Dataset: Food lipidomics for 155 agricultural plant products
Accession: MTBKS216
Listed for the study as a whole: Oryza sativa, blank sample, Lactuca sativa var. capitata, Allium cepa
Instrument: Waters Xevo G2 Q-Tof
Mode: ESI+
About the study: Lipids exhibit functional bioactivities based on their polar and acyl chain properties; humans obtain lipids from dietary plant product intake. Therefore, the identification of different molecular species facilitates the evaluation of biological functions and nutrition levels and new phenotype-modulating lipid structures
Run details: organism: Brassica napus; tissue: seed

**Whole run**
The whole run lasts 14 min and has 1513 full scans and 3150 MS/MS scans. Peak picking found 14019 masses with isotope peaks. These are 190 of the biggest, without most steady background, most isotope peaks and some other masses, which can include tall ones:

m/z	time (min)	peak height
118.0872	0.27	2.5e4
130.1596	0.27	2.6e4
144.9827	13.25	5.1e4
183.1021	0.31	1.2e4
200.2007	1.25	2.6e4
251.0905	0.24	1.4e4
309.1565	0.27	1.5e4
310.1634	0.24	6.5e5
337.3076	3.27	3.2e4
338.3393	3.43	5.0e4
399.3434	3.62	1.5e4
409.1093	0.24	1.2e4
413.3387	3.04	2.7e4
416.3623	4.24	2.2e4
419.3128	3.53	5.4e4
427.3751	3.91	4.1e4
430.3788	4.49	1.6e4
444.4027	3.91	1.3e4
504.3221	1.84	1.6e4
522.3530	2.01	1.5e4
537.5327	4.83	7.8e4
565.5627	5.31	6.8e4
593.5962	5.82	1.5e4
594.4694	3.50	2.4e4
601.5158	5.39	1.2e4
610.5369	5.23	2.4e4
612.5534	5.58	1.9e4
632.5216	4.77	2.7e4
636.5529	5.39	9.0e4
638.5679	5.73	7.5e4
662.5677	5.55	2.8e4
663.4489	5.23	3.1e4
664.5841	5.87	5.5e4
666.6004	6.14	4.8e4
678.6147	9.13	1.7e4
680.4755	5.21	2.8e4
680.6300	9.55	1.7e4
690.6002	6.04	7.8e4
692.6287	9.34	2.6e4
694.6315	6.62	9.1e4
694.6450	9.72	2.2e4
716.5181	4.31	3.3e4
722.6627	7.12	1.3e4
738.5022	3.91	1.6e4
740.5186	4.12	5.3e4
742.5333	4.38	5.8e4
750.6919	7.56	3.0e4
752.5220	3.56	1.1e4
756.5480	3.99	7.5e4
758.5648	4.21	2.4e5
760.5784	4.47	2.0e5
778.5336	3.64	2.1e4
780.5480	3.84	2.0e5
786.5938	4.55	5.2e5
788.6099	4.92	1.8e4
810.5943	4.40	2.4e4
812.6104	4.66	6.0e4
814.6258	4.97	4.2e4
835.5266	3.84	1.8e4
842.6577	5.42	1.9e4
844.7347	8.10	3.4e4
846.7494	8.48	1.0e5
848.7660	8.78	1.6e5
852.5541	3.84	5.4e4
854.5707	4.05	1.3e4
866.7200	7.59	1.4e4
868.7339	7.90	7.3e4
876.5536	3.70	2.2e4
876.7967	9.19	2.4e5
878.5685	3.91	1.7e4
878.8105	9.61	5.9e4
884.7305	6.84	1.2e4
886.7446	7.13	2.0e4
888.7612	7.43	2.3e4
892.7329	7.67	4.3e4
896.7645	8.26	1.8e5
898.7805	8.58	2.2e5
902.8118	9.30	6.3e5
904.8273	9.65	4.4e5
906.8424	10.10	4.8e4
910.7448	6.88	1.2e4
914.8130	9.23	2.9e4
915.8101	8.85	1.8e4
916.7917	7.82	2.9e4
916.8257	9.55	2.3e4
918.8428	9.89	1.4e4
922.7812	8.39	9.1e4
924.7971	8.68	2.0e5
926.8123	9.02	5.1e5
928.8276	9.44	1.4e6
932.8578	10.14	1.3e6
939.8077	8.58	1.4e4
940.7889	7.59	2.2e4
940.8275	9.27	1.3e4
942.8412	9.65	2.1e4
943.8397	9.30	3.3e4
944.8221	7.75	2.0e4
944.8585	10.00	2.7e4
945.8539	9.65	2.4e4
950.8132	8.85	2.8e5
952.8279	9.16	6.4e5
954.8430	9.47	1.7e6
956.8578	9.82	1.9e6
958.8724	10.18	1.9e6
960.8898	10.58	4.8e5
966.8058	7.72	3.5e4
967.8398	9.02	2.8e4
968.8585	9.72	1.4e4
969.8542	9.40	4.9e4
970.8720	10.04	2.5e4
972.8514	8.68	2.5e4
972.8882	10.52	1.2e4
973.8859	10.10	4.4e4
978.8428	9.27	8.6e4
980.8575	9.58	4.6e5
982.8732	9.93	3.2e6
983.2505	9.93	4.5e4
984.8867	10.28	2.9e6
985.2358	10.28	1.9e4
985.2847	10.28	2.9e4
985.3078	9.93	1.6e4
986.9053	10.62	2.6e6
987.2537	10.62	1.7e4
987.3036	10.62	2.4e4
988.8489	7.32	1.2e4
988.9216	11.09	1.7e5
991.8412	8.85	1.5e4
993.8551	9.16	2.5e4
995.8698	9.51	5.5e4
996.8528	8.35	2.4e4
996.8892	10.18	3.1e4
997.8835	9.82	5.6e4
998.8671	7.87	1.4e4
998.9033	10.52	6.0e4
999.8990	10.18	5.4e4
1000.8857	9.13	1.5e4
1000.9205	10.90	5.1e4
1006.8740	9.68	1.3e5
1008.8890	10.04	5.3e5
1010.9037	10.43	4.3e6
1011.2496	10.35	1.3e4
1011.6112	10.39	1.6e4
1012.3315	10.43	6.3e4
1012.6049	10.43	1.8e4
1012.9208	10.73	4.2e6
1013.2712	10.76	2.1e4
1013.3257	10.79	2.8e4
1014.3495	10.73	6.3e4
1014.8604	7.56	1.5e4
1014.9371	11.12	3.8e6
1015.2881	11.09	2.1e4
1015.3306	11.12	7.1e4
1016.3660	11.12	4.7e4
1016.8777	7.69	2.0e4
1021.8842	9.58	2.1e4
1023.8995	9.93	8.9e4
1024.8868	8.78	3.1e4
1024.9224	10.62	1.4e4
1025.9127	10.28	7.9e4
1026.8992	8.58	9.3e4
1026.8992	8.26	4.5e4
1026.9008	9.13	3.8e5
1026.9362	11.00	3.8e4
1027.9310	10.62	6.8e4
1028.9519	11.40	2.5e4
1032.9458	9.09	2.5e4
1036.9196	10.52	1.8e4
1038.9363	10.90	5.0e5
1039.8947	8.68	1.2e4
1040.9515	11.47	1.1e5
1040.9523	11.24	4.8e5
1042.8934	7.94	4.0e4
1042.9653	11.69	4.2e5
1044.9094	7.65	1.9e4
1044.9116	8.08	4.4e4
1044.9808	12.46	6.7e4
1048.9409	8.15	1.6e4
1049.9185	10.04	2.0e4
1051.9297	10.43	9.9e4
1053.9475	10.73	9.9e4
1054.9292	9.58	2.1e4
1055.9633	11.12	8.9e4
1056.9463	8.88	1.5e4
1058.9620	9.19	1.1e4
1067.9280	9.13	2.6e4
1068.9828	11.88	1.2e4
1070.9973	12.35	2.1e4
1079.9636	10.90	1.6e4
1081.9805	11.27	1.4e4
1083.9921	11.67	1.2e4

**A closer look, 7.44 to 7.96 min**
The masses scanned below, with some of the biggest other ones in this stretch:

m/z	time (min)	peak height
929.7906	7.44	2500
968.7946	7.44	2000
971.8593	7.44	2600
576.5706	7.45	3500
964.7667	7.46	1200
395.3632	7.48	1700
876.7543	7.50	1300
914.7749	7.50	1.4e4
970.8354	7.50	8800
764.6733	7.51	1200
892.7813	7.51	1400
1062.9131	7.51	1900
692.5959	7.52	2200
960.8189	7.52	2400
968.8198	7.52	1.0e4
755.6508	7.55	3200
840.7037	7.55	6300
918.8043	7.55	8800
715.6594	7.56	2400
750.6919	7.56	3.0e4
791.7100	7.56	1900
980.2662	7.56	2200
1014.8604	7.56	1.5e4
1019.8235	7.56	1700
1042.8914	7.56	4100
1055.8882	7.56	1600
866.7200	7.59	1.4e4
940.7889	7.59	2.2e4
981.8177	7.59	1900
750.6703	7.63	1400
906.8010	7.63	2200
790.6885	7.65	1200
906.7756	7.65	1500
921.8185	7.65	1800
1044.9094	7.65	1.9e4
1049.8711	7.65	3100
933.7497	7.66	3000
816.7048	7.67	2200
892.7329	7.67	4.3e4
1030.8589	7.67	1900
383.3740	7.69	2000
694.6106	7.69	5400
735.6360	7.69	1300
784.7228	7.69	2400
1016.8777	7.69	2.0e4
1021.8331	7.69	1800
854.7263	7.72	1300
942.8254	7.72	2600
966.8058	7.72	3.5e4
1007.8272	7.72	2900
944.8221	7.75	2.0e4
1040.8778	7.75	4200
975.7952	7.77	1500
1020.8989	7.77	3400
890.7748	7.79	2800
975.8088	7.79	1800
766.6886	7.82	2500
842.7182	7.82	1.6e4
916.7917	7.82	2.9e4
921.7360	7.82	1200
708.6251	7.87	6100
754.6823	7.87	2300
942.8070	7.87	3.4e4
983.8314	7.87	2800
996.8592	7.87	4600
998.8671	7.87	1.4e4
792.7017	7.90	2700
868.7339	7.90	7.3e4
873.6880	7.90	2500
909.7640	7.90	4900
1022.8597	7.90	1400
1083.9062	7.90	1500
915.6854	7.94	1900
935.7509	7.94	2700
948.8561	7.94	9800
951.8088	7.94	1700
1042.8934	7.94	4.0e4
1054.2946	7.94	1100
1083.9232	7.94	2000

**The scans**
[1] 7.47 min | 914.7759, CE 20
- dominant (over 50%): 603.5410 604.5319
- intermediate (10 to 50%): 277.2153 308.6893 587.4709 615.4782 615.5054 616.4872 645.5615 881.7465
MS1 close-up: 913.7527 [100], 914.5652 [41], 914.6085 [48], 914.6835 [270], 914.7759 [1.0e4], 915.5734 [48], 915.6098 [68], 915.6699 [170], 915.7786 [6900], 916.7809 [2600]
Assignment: Best ion formula, uncertain: C57H104NO7+.
Fragment ions:
- 881.7465: C56H99NO6+•
- 604.5319: C38H70NO4+
- 277.2153: C18H29O2+

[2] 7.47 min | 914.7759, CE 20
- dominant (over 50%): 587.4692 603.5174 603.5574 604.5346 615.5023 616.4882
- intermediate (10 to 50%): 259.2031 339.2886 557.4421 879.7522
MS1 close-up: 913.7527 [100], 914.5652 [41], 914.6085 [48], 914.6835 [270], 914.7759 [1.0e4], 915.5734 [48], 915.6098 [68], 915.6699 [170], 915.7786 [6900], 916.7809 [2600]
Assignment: Best ion formula, uncertain: C57H104NO7+.

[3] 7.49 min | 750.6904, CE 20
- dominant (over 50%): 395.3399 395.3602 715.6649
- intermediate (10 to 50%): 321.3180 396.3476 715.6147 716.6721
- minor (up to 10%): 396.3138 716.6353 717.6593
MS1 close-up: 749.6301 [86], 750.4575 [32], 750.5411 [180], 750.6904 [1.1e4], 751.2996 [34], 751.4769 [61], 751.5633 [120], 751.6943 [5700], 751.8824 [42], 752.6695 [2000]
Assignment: Best ion formula, uncertain: C47H92NO5+. This scan alone may not settle the call.

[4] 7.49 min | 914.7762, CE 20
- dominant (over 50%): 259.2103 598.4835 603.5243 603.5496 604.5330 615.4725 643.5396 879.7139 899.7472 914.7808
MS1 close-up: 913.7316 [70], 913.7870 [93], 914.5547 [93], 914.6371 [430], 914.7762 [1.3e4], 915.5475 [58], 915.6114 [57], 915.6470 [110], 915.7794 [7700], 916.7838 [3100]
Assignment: Composition C57H104NO7+; not identified further. This scan alone may not settle the call.

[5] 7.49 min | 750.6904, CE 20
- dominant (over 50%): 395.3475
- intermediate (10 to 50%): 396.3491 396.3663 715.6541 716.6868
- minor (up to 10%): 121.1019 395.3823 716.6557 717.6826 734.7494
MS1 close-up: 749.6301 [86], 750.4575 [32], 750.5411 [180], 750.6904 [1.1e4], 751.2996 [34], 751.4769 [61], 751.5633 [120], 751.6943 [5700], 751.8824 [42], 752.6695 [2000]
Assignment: Best ion formula, uncertain: C47H92NO5+. This scan alone may not settle the call. Much of the strong signal is not assigned to this ion.

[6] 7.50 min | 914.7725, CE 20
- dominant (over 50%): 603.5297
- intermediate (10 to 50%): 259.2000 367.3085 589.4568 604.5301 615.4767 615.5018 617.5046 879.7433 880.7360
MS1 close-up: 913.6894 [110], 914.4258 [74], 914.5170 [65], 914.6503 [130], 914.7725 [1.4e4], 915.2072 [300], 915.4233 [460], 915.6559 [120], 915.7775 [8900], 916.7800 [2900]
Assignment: Composition C57H104NO7+; not identified further. This scan alone may not settle the call.

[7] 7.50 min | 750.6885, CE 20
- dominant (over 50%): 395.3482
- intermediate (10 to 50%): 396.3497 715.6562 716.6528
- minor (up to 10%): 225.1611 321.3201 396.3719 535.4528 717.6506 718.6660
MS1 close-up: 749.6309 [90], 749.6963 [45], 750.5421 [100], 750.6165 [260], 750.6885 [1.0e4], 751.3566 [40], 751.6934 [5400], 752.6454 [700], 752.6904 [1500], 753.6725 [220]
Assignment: Best ion formula, uncertain: C47H92NO5+. This scan alone may not settle the call.

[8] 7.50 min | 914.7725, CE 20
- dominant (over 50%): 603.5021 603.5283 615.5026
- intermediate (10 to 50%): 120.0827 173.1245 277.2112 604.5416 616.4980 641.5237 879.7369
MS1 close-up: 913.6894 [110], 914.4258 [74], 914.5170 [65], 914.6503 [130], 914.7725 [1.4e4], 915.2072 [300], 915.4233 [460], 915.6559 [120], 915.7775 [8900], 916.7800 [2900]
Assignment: Composition C57H104NO7+; not identified further. This scan alone may not settle the call.

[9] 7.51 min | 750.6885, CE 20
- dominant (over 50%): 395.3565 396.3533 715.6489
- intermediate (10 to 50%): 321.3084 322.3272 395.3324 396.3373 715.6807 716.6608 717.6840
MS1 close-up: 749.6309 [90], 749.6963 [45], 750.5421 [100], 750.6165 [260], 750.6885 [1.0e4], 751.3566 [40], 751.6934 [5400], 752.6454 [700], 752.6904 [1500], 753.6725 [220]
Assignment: Composition C47H92NO5+; not identified further. This scan alone may not settle the call.

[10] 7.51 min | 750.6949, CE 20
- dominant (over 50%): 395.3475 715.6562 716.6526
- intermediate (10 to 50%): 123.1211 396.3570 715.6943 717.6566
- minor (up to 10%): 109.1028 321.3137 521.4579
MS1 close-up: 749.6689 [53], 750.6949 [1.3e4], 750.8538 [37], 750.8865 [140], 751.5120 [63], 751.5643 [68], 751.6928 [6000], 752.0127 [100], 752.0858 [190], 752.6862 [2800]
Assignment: Best ion formula, uncertain: C47H92NO5+. This scan alone may not settle the call.

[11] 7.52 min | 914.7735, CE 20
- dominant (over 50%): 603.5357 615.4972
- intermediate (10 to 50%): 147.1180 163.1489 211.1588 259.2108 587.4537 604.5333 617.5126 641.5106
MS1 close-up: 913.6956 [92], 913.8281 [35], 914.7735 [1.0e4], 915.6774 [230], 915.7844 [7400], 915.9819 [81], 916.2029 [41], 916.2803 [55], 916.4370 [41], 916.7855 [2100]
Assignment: Best ion formula, uncertain: C57H104NO7+.
Fragment ions:
- 617.5126: C39H69O5+
- 615.4972: C39H67O5+
- 603.5357: C39H71O4+
- 587.4537: C36H61NO5+•
- 163.1489: C12H19+

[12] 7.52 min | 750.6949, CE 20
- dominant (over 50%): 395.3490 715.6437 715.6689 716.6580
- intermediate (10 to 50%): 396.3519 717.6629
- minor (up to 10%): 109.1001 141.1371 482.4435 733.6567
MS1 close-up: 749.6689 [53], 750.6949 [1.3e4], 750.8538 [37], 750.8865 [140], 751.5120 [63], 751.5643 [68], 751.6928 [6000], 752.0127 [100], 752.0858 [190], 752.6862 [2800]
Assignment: Best ion formula, uncertain: C47H92NO5+.

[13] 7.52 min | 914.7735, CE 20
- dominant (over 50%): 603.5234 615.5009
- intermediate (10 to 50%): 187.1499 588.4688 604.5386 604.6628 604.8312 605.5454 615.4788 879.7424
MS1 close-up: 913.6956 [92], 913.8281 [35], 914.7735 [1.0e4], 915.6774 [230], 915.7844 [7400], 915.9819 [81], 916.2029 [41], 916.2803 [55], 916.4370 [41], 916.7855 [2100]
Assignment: Best ion formula, uncertain: C57H104NO7+.
Fragment ions:
- 879.7424: C57H99O6+ (loss of H2O + NH3)
- 615.5009: C39H67O5+
- 603.5234: C38H69NO4+•

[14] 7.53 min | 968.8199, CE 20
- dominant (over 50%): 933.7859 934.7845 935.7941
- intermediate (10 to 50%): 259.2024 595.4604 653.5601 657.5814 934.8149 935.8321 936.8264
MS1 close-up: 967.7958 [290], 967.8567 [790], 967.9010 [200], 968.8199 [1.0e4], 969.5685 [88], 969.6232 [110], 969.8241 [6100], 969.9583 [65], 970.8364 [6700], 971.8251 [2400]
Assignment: Best ion formula, uncertain: C59H111NNaO7+. Another ion of the same compound would help confirm this.
Fragment ions:
- 259.2024: C16H28NaO+

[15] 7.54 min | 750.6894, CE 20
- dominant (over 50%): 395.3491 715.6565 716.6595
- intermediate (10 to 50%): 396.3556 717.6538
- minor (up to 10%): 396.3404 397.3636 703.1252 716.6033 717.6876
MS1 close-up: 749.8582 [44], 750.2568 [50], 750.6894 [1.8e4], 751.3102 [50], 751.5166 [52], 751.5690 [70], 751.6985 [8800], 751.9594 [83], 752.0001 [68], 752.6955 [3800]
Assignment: Fragments are those of a diacylglycerol. Mass fits DG 22:1_22:1, C47H88O5, as [M+NH4]+.
Fragment ions:
- 715.6565: C47H87O4+ (loss of H2O + NH3)

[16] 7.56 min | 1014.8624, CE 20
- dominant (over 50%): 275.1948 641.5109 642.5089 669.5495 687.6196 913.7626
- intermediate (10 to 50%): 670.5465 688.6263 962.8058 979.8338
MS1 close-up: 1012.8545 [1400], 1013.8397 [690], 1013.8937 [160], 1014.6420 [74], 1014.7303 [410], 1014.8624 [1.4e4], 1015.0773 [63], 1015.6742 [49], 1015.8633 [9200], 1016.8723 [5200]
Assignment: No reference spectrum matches. Formula: undetermined. Precursor loses H2O + NH3 to 979.8338.

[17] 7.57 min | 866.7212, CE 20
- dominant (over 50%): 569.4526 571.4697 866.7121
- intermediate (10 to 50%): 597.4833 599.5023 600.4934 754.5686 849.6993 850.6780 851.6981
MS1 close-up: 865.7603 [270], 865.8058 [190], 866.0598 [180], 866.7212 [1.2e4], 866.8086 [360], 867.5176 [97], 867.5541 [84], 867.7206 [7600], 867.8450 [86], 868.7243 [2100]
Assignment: Formula only (level 4): ion C55H96NO6+; adduct uncertain.
Fragment ions:
- 851.6981: C54H93NO6+•
- 849.6993: C55H93O6+ (loss of NH3)
- 599.5023: C39H67O4+
- 571.4697: C37H63O4+

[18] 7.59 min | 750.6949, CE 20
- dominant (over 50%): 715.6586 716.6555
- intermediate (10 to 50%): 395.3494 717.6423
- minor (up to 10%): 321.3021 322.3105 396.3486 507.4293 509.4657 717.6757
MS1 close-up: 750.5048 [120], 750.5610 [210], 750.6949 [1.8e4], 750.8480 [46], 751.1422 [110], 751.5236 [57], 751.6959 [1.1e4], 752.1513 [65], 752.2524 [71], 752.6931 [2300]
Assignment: Composition C47H92NO5+; not identified further.
Fragment ions:
- 716.6555: C46H86NO4+
- 715.6586: C47H87O4+ (loss of H2O + NH3)
- 396.3486: C24H46NO3+
- 322.3105: C21H40NO+

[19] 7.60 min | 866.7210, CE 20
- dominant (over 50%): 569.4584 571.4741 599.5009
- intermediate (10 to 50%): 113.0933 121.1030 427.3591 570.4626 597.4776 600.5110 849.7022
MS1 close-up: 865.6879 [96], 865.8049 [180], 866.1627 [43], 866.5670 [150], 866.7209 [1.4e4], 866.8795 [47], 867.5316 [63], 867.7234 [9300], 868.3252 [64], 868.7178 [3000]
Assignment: Composition C55H96NO6+; not identified further.
Fragment ions:
- 600.5110: C39H68O4+•
- 599.5009: C39H67O4+
- 597.4776: C38H63NO4+•
- 571.4741: C37H63O4+
- 569.4584: C37H61O4+
- 427.3591: C29H47O2+

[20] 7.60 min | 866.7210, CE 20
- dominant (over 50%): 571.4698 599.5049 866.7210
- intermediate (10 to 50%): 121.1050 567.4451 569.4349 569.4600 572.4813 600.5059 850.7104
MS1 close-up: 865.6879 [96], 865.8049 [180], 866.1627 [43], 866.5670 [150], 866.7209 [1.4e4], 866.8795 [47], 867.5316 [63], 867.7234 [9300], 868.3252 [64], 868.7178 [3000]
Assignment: Level 3: TG 52:7 | C55H92O6 | [M+NH4]+. Only the total of carbons and double bonds is known.
Fragment ions:
- 866.7210: precursor
- 599.5049: C39H67O4+
- 572.4813: C37H64O4+•
- 571.4698: C37H63O4+

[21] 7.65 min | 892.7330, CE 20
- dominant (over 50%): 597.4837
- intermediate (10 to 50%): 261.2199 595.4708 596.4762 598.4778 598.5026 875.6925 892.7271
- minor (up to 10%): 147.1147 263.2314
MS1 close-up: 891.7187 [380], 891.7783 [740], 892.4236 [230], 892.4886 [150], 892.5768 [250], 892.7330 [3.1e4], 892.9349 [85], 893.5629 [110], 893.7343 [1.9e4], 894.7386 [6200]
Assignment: Lipid: TG 54:8 (C57H94O6, [M+NH4]+).
Fragment ions:
- 598.5026: C35H68NO6+
- 595.4708: C39H63O4+

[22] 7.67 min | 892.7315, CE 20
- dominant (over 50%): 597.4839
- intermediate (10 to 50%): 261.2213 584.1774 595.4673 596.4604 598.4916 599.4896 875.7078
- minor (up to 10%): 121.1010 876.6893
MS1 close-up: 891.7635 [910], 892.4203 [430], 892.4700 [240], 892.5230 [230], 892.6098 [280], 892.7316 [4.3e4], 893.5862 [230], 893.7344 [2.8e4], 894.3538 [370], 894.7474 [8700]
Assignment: triacylglycerol; TG 54:8; C57H94O6; [M+NH4]+. Sum composition; the individual chains are not resolved.
Fragment ions:
- 875.7078: C57H95O6+ (loss of NH3)
- 261.2213: C18H29O+
- 121.1010: C9H13+

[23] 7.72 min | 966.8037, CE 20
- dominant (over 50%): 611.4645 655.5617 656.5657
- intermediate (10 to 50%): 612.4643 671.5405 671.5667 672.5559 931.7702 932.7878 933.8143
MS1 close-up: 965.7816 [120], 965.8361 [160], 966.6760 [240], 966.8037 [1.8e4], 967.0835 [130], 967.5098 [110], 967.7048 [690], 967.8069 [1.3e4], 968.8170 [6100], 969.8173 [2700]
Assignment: Best ion formula, uncertain: C61H108NO7+.

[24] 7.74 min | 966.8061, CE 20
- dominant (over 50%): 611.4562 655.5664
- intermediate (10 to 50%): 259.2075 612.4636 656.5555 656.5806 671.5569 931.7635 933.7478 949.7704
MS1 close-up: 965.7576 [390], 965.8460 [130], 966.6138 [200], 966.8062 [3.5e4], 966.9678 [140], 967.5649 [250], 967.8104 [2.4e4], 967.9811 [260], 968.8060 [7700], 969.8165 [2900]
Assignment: Composition C61H108NO7+; not identified further.
Fragment ions:
- 656.5806: C39H78NO6+
- 655.5664: C43H75O4+
- 612.4636: C38H62NO5+
- 611.4562: C38H61NO5+•

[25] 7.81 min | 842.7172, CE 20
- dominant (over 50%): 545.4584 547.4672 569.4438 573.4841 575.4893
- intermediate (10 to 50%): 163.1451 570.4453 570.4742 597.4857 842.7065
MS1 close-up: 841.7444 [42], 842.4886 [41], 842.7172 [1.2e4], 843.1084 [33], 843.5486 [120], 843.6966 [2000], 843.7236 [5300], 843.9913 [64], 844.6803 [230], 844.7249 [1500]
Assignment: Composition C53H96NO6+; not identified further.
Fragment ions:
- 597.4857: C39H65O4+
- 575.4893: C36H65NO4+•
- 570.4742: C33H64NO6+
- 569.4438: C36H59NO4+•
- 545.4584: C35H61O4+

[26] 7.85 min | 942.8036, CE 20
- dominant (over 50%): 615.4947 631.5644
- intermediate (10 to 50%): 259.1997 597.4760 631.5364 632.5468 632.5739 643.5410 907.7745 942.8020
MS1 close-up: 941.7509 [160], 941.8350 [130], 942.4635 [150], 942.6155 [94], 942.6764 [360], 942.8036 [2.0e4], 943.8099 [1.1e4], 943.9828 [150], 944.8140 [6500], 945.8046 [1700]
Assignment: Composition C59H108NO7+; not identified further. Likely class: Glycerolipids. This scan alone may not settle the call.
Fragment ions:
- 942.8020: precursor
- 907.7745: C59H103O6+ (loss of H2O + NH3)
- 632.5739: C41H76O4+•
- 632.5468: C36H74NO7+
- 631.5644: C41H75O4+
- 597.4760: C38H63NO4+•

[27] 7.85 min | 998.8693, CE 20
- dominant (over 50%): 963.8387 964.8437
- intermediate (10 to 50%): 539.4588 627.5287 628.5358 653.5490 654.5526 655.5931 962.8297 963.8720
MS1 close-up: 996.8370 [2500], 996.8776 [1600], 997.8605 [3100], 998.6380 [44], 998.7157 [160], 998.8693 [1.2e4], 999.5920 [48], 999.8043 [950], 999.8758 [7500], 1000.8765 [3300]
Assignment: Best ion formula, uncertain: C63H116NO7+.
Fragment ions:
- 964.8437: C63H112O6+•
- 963.8387: C63H111O6+ (loss of H2O + NH3)
- 962.8297: C63H110O6+•
- 655.5931: C43H77NO3+•
- 653.5490: C43H73O4+

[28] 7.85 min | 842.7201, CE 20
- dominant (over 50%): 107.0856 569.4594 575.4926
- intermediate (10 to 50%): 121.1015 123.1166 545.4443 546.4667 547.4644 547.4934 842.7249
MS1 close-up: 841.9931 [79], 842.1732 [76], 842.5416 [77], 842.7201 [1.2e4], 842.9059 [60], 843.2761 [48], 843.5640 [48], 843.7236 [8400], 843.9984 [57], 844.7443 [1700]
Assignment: Composition C53H96NO6+; not identified further. Likely class: Glycerolipids.
Fragment ions:
- 842.7249: precursor
- 575.4926: C36H65NO4+•
- 569.4594: C37H61O4+
- 547.4934: C32H67O6+
- 546.4667: C35H62O4+•
- 545.4443: C34H59NO4+•
- 123.1166: C9H15+
- 121.1015: C9H13+
- 107.0856: C8H11+

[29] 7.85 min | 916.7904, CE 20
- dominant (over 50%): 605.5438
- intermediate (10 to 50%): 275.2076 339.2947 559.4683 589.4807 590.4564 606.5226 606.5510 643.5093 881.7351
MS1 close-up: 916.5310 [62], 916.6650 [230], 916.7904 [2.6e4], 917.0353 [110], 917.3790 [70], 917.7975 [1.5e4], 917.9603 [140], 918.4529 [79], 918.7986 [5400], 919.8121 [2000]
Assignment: Composition C57H106NO7+; not identified further. This scan alone may not settle the call.

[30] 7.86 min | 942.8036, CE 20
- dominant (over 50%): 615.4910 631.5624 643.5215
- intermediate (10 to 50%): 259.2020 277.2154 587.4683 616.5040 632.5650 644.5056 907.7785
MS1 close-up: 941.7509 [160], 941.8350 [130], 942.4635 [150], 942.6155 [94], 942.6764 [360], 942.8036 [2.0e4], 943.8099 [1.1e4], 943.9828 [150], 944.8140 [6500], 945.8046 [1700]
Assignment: Composition C59H108NO7+; not identified further. This scan alone may not settle the call.

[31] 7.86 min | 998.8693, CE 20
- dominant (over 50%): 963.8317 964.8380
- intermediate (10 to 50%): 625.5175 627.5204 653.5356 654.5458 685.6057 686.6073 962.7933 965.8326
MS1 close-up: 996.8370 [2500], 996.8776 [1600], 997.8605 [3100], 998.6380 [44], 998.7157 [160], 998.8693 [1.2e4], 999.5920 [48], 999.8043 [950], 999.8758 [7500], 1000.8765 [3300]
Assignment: Composition C63H116NO7+; not identified further.

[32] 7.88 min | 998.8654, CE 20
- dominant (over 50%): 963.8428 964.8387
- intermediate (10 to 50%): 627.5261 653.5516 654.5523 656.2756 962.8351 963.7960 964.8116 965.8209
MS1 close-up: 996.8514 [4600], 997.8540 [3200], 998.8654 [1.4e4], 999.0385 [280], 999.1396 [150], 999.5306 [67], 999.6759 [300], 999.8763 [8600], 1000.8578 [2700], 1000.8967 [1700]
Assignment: Composition C63H116NO7+; not identified further. This scan alone may not settle the call.

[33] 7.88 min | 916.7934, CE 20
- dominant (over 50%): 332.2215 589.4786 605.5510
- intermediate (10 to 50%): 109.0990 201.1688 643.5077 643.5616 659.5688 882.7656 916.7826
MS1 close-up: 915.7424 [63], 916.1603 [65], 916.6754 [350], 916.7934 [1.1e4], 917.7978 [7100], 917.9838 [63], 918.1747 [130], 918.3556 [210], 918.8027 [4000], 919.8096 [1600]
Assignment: Composition C57H106NO7+; not identified further. This scan alone may not settle the call.

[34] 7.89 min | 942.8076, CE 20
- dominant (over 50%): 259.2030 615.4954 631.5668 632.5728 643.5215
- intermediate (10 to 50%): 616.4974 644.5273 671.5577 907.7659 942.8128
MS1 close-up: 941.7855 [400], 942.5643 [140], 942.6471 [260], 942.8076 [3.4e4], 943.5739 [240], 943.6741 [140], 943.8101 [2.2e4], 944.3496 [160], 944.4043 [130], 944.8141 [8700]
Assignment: Best ion formula, uncertain: C59H108NO7+.

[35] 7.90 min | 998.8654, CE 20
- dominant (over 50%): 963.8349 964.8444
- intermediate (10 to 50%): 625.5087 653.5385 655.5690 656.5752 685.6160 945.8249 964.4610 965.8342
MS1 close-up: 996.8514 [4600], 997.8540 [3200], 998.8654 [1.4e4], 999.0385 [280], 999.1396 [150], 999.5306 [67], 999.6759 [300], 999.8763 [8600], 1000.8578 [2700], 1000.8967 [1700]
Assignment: Best ion formula, uncertain: C63H116NO7+.
Fragment ions:
- 964.8444: C63H112O6+•
- 963.8349: C63H111O6+ (loss of H2O + NH3)
- 945.8249: C63H109O5+ (loss of 2 H2O + NH3)
- 685.6160: C45H81O4+
- 656.5752: C43H76O4+•
- 655.5690: C43H75O4+
- 625.5087: C40H67NO4+•

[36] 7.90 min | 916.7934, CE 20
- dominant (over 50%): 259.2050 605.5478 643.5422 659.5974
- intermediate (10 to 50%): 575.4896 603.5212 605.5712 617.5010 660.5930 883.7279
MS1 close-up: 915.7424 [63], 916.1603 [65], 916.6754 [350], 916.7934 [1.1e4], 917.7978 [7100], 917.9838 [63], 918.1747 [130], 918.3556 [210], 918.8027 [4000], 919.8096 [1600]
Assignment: Best ion formula, uncertain: C57H106NO7+. This scan alone may not settle the call.

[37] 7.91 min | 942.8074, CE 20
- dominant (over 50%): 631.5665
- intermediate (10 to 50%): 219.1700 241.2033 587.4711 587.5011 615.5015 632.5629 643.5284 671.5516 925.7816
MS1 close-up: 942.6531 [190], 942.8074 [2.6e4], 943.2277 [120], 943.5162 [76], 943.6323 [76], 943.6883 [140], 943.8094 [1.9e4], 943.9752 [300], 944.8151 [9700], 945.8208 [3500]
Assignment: Best ion formula, uncertain: C59H108NO7+.
Fragment ions:
- 925.7816: C59H105O7+ (loss of NH3)
- 671.5516: C42H73NO5+•
- 643.5284: C41H71O5+
- 632.5629: C40H74NO4+
- 631.5665: C41H75O4+
- 615.5015: C39H67O5+
- 587.5011: C38H67O4+

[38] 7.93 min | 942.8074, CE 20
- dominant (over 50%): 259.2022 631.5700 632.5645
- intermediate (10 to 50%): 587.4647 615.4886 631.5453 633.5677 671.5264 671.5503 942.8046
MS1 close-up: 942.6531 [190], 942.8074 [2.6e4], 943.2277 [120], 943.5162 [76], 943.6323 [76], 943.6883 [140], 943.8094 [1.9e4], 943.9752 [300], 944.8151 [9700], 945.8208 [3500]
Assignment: Best ion formula, uncertain: C59H108NO7+. This scan alone may not settle the call.

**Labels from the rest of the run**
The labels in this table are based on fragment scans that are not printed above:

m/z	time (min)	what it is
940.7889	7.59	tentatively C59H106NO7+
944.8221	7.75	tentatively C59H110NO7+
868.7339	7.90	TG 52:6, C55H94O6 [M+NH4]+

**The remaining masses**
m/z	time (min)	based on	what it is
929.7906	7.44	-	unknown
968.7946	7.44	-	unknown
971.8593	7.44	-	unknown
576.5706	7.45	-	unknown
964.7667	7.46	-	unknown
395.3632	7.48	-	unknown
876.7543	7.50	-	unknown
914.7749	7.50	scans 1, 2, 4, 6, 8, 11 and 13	tentatively C57H104NO7+
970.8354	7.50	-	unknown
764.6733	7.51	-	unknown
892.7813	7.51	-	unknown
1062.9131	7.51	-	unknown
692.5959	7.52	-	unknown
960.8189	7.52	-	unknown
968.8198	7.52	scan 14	tentatively C59H111NNaO7+
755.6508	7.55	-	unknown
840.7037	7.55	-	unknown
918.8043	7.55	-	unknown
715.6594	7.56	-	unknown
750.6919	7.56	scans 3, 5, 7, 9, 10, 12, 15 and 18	DG 22:1_22:1, C47H88O5 [M+NH4]+
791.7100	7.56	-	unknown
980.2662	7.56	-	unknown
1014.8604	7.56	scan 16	unknown
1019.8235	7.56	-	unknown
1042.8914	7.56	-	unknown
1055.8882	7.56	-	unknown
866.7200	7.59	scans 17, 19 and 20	TG 52:7, C55H92O6 [M+NH4]+
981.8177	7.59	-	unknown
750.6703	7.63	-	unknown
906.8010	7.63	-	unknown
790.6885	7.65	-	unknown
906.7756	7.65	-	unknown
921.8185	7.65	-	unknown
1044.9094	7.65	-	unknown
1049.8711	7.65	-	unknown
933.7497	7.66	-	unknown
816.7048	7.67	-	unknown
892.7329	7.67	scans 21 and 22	TG 54:8, C57H94O6 [M+NH4]+
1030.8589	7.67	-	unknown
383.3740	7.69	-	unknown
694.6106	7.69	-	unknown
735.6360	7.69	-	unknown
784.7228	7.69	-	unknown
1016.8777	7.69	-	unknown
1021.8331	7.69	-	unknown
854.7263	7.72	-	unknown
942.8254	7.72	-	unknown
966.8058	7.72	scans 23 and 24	tentatively C61H108NO7+
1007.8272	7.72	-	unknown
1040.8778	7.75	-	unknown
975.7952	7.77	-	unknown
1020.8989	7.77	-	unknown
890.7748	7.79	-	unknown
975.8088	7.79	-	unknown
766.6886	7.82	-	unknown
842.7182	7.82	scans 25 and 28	C53H96NO6+
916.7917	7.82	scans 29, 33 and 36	probably C57H106NO7+
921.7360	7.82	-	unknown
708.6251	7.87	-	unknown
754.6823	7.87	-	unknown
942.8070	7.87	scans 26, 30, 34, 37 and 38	probably C59H108NO7+
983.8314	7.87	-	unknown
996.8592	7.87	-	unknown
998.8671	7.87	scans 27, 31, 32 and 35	tentatively C63H116NO7+
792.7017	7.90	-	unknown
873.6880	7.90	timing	probably [M+Na]+ of the molecule that gives 868.7339 (TG 52:6)
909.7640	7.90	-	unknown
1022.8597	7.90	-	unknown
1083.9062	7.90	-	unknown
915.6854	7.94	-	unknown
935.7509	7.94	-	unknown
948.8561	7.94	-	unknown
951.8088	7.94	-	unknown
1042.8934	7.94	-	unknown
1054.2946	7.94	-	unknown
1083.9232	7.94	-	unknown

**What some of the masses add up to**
- At 7.90 min, 2 masses probably come from one molecule, TG 52:6 (C55H94O6): 868.7339 [M+NH4]+ and 873.6880 [M+Na]+.